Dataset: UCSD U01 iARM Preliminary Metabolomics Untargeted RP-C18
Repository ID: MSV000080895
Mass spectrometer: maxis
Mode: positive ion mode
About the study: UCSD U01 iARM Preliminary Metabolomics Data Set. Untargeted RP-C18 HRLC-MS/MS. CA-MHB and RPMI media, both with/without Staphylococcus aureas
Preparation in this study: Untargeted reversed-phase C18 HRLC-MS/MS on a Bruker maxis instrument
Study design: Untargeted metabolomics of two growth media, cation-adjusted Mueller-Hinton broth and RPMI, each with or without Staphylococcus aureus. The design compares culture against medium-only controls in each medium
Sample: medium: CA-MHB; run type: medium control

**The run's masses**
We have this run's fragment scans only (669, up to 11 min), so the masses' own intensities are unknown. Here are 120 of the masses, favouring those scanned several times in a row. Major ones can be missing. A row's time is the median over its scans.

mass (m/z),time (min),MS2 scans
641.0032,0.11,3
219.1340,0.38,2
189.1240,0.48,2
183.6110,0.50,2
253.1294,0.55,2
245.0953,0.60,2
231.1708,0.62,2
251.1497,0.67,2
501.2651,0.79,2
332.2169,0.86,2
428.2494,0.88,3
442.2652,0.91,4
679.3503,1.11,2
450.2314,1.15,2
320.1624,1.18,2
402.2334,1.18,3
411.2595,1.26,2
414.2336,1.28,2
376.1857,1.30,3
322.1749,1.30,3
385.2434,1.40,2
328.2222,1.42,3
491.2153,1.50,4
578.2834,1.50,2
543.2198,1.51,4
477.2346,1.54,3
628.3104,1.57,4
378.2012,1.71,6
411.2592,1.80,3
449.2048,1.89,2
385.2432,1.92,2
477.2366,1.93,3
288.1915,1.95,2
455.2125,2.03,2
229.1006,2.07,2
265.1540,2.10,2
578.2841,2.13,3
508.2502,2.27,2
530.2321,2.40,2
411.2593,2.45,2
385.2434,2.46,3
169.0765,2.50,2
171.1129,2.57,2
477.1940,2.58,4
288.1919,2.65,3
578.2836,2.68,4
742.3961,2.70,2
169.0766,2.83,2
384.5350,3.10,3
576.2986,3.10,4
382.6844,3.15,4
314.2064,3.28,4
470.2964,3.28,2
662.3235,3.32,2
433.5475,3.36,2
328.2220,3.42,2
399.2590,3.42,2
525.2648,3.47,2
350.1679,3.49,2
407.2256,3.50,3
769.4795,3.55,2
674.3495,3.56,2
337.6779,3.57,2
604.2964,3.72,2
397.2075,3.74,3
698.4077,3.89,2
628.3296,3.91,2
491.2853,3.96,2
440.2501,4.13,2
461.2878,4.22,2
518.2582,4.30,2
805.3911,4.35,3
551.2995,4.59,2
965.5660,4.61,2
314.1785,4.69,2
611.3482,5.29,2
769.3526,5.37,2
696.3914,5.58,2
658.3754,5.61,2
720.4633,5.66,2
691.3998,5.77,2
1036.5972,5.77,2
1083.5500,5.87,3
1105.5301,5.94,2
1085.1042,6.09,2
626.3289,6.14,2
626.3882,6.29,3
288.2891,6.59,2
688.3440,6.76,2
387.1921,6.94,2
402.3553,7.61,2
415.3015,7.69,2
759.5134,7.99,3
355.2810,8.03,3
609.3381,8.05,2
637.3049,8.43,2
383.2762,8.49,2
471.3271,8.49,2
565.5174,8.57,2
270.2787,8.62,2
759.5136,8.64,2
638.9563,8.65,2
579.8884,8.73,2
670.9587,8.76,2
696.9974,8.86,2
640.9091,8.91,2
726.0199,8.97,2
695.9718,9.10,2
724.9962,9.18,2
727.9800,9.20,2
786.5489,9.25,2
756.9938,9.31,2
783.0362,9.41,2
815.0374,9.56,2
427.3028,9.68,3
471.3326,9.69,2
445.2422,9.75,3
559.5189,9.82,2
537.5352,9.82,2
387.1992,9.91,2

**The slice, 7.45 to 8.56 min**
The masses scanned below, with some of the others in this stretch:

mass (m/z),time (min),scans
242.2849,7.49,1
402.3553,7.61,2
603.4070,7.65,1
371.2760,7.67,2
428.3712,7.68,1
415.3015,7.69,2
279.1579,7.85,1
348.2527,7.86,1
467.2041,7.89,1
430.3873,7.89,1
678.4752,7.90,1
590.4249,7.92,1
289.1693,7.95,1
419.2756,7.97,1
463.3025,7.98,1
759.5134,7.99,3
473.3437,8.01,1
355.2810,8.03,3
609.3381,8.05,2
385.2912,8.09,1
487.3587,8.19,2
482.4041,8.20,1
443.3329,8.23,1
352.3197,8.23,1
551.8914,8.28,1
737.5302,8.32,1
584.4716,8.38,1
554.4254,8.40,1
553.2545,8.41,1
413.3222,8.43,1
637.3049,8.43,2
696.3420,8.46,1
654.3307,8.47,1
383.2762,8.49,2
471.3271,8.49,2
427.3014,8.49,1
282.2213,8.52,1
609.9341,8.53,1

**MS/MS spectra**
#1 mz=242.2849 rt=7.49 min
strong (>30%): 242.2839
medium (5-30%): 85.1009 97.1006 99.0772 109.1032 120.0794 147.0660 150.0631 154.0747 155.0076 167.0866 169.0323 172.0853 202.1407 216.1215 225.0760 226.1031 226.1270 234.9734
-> Ion formula probably C16H36N+. A better scan would help confirm this.

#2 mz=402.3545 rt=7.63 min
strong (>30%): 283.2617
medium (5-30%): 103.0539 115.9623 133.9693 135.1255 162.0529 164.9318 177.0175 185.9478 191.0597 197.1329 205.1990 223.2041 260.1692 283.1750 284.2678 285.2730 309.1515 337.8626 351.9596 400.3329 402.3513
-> [M]+ of C23H48NO4; a weak lead is 2-hexadecanoyloxyethyl-bis(2-hydroxyethyl)-methylazanium, CCCCCCCCCCCCCCCC(=O)OCC[N+](C)(CCO)CCO or something close to it. A better scan would help confirm this. (p = 0.63).
Peaks:
283.2617: C18H35O2+
103.0539: C8H7+

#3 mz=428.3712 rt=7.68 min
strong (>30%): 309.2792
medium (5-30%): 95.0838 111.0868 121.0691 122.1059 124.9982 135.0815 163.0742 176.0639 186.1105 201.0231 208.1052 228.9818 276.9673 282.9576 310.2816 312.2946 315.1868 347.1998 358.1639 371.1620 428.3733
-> Ion formula probably C25H50NO4+. (p = 0.57).
Peaks:
428.3733: C25H50NO4+ (precursor)
309.2792: C20H37O2+
163.0742: C10H11O2+
135.0815: C9H11O+

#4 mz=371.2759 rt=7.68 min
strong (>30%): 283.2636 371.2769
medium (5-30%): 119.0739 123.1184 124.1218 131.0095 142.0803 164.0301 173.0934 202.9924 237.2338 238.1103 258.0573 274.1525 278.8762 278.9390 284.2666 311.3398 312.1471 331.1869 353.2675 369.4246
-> Precursor loses H2O to 353.2675. Small ions: 123.1184 C9H15+.

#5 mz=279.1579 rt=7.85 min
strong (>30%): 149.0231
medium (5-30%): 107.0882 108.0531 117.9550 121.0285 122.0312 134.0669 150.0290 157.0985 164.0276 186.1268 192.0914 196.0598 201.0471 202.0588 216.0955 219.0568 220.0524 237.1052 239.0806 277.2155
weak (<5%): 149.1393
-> C16H23O4+; most likely C16H22O4 as [M+H]+. No structure assigned. (p = 0.90). Likely class: Benzene and substituted derivatives.
Peaks:
149.0231: C8H5O3+
121.0285: C7H5O2+
Structure candidates for C16H22O4 [M+H]+, most likely first:
Dibutyl phthalate, CCCCOC(=O)c1ccccc1C(=O)OCCCC: 18%
Octyl hydrogen phthalate, CCCCCCCCOC(=O)c1ccccc1C(=O)O: 4%
Diisobutyl phthalate, CC(C)COC(=O)c1ccccc1C(=O)OCC(C)C: 3%
something else: 75%

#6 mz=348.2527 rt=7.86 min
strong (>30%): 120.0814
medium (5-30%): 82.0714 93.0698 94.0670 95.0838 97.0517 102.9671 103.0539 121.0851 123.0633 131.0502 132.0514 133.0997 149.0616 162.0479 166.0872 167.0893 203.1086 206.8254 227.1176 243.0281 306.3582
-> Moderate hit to N-Dodecanoylphenylalanine, CCCCCCCCCCCC(=O)NC(Cc1ccccc1)C(=O)O; C21H33NO3 as [M+H]+. The formula is firmer than the structure. The spectrum does not place double bonds or branches.
Peaks:
166.0872: C9H12NO2+
149.0616: C9H9O2+
131.0502: C9H7O+
120.0814: C8H10N+
103.0539: C8H7+
93.0698: C7H9+

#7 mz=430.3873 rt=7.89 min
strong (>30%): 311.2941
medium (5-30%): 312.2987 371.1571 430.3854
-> [M]+ of C25H52NO4; a weak lead is bis(2-hydroxyethyl)-methyl-(2-octadecanoyloxyethyl)azanium, CCCCCCCCCCCCCCCCCC(=O)OCC[N+](C)(CCO)CCO or something close to it. (p = 0.57).
Peaks:
311.2941: C20H39O2+

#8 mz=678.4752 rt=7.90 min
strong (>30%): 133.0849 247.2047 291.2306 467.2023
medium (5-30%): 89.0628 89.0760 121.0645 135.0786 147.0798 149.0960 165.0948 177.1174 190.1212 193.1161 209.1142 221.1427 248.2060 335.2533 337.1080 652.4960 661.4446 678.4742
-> Ion formula probably C35H68NO11+. (p = 0.78).
Peaks:
678.4742: C35H68NO11+ (precursor)
291.2306: C19H31O2+
247.2047: C17H27O+
149.0960: C10H13O+
147.0798: C10H11O+
133.0849: C6H13O3+
121.0645: C8H9O+

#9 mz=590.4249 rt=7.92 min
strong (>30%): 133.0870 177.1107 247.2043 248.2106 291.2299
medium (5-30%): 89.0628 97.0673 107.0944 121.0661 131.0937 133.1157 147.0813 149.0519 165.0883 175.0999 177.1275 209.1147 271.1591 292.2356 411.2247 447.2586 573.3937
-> Ion formula C31H60NO9+; adduct and structure open. (p = 1.00).
Peaks:
447.2586: C22H39O9+
291.2299: C19H31O2+
247.2043: C17H27O+
177.1275: C12H17O+
147.0813: C10H11O+
121.0661: C8H9O+

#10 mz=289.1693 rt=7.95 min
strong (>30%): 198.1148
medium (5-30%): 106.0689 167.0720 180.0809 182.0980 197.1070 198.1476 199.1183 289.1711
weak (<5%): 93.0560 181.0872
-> [M+H]+ of C20H20N2; best candidate, uncertain: DTPD, Cc1ccccc1Nc1ccc(Nc2ccccc2C)cc1. (p = 0.65).
Peaks:
289.1711: C20H21N2+ (precursor)
197.1070: C13H13N2+
182.0980: C13H12N+
180.0809: C13H10N+
Structure candidates for C20H20N2 [M+H]+, most likely first:
DTPD, Cc1ccccc1Nc1ccc(Nc2ccccc2C)cc1: 65%
1-N,4-N-bis(4-methylphenyl)benzene-1,4-diamine, Cc1ccc(Nc2ccc(Nc3ccc(C)cc3)cc2)cc1: 8%
1-N,4-N-bis(3-methylphenyl)benzene-1,4-diamine, Cc1cccc(Nc2ccc(Nc3cccc(C)c3)cc2)c1: 3%
something else: 24%

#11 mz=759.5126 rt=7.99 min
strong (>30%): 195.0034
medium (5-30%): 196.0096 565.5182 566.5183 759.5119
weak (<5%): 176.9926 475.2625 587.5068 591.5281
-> Ion formula probably C39H77NaO10P+.
Peaks:
759.5119: C39H77NaO10P+ (precursor)
195.0034: C3H9NaO6P+
176.9926: C3H7NaO5P+

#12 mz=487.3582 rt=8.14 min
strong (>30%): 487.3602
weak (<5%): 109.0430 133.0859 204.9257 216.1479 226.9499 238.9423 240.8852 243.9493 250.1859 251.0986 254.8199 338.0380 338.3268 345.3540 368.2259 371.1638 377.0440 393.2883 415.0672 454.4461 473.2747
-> Ion formula probably C25H52NaO7+. Another ion of the same compound would help confirm this.

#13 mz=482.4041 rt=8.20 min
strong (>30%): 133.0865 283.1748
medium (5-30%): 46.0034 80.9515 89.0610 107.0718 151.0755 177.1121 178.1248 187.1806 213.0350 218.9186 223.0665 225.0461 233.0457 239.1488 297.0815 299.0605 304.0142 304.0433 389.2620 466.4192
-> C25H56NO7+; most likely C25H52O7 as [M+NH4]+. No structure assigned. A better scan would help confirm this. (p = 0.78).
Peaks:
283.1748: C12H27O7+
239.1488: C10H23O6+
178.1248: C11H16NO+
151.0755: C9H11O2+
107.0718: C4H11O3+
Structure candidates for C25H52O7 [M+NH4]+, most likely first:
CCCCCCCCCCCCCOCCOCCOCCOCCOCCOCCO: 9%
CCCCCCCCCCCC(C)OCCOCCOCCOCCOCCOCCO (in silico): 5%
something else: 86%

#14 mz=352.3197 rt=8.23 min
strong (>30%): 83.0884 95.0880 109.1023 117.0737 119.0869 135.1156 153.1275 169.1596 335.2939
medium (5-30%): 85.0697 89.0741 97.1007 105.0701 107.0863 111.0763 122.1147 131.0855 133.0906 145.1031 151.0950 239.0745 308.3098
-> Ion formula probably C22H42NO2+. (p = 0.68).
Peaks:
335.2939: C22H39O2+
169.1596: C11H21O+
153.1275: C10H17O+
145.1031: C11H13+
135.1156: C10H15+
131.0855: C10H11+
119.0869: C9H11+
109.1023: C8H13+
107.0863: C8H11+
105.0701: C8H9+
97.1007: C7H13+

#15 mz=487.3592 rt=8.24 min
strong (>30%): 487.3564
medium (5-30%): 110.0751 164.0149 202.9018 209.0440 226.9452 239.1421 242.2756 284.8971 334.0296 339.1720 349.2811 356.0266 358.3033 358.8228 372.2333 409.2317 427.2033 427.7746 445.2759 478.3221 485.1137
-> Comes out with scan 13, and the two masses fit one molecule, C25H52O7, as [M+NH4]+ there and [M+Na]+ here. That would make the ion C25H52NaO7+.

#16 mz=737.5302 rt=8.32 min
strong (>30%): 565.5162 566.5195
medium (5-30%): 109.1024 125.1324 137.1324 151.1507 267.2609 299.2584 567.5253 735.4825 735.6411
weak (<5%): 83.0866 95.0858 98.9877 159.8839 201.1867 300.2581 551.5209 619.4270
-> C39H78O10P+; most likely C39H77O10P as [M+H]+. No structure assigned. (p = 0.75). Likely class: Glycerophospholipids.
Peaks:
299.2584: C18H35O3+
201.1867: C12H25O2+
137.1324: C10H17+
125.1324: C9H17+
109.1024: C8H13+
95.0858: C7H11+
83.0866: C6H11+

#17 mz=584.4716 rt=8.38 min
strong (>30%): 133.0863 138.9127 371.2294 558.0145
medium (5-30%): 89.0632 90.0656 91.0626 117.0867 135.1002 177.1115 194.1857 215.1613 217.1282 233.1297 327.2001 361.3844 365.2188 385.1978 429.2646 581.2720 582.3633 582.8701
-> C30H66NO9+; most likely C30H62O9 as [M+NH4]+. No structure assigned.

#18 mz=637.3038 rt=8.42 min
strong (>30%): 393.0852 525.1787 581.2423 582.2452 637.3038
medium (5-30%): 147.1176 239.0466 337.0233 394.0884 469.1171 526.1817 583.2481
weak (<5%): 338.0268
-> Ion formula probably C33H51O8P2+. (p = 0.58).
Peaks:
637.3038: C33H51O8P2+ (precursor)
581.2423: C29H43O8P2+
525.1787: C25H35O8P2+
469.1171: C21H27O8P2+
393.0852: C15H23O8P2+
147.1176: C11H15+

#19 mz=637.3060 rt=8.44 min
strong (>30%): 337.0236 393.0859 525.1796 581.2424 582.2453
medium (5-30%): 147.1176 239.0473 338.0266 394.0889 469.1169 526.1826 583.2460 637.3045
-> Ion formula probably C33H51O8P2+. (p = 0.58).
Peaks:
637.3045: C33H51O8P2+ (precursor)
581.2424: C29H43O8P2+
525.1796: C25H35O8P2+
469.1169: C21H27O8P2+
393.0859: C15H23O8P2+
147.1176: C11H15+

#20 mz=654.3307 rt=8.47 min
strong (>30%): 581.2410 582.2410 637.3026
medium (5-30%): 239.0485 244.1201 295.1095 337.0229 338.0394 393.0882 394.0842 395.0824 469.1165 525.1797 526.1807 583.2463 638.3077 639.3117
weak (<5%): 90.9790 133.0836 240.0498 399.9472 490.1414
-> Ion formula probably C33H54NO8P2+. This spectrum alone may not be enough to confirm it. (p = 0.58).
Peaks:
637.3026: C33H51O8P2+
582.2410: C28H42NO8P2+
581.2410: C29H43O8P2+
526.1807: C24H34NO8P2+
525.1797: C25H35O8P2+
469.1165: C21H27O8P2+
395.0824: C18H21O6P2+
394.0842: C14H22NO8P2+
393.0882: C15H23O8P2+
244.1201: C11H18NO5+

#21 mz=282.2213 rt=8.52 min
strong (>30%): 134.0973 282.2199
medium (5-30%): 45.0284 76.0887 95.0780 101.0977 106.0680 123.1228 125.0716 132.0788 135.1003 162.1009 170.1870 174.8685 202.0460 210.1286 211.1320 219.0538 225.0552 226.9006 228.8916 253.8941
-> [M+H]+ of C20H27N; probably DBDPA, CC(C)(C)c1ccc(Nc2ccc(C(C)(C)C)cc2)cc1 or a near isomer. (p = 0.75). Likely class: Benzene and substituted derivatives.
Peaks:
282.2199: C20H28N+ (precursor)
210.1286: C15H16N+
134.0973: C9H12N+
Structure candidates for C20H27N [M+H]+, most likely first:
DBDPA, CC(C)(C)c1ccc(Nc2ccc(C(C)(C)C)cc2)cc1: 43%
N-phenyl-4-(2,4,4-trimethylpentan-2-yl)aniline, CC(C)(C)CC(C)(C)c1ccc(Nc2ccccc2)cc1: 14%
something else: 43%

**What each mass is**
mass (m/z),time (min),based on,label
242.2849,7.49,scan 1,tentatively C16H36N+
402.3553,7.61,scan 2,"tentatively 2-hexadecanoyloxyethyl-bis(2-hydroxyethyl)-methylazanium or an isomer, C23H48NO4 [M]+, usually a lab contaminant"
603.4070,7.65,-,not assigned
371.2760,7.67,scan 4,not assigned
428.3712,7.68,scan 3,tentatively C25H50NO4+
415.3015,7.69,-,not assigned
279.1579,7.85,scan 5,probably C16H22O4 [M+H]+
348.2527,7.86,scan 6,"tentatively N-Dodecanoylphenylalanine or an isomer, C21H33NO3 [M+H]+"
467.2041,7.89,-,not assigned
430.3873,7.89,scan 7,"tentatively bis(2-hydroxyethyl)-methyl-(2-octadecanoyloxyethyl)azanium or an isomer, C25H52NO4 [M]+, usually a lab contaminant"
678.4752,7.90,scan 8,tentatively C35H68NO11+
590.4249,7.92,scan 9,C31H60NO9+
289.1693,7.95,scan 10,"tentatively DTPD, C20H20N2 [M+H]+, usually a lab contaminant"
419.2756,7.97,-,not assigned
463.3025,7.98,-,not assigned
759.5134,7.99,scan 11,tentatively C39H77NaO10P+
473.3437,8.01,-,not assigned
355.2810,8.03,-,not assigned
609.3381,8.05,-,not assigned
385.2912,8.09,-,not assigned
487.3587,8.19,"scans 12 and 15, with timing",probably [M+Na]+ of the molecule that gives 482.4041 (C25H52O7)
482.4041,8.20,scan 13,probably C25H52O7 [M+NH4]+
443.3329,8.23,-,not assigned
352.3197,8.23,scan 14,tentatively C22H42NO2+
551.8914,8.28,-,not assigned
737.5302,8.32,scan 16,probably C39H77O10P [M+H]+
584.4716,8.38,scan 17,probably C30H62O9 [M+NH4]+
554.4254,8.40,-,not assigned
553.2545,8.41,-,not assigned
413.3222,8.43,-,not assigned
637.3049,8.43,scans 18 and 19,tentatively C33H51O8P2+
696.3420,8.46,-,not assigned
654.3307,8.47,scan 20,tentatively C33H54NO8P2+
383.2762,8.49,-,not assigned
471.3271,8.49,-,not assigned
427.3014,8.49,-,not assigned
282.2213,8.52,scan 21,"likely DBDPA or an isomer, C20H27N [M+H]+, usually a lab contaminant"
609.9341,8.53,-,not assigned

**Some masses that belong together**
- At 8.20 min, 2 masses probably come from one molecule, C25H52O7: 482.4041 [M+NH4]+ and 487.3587 [M+Na]+.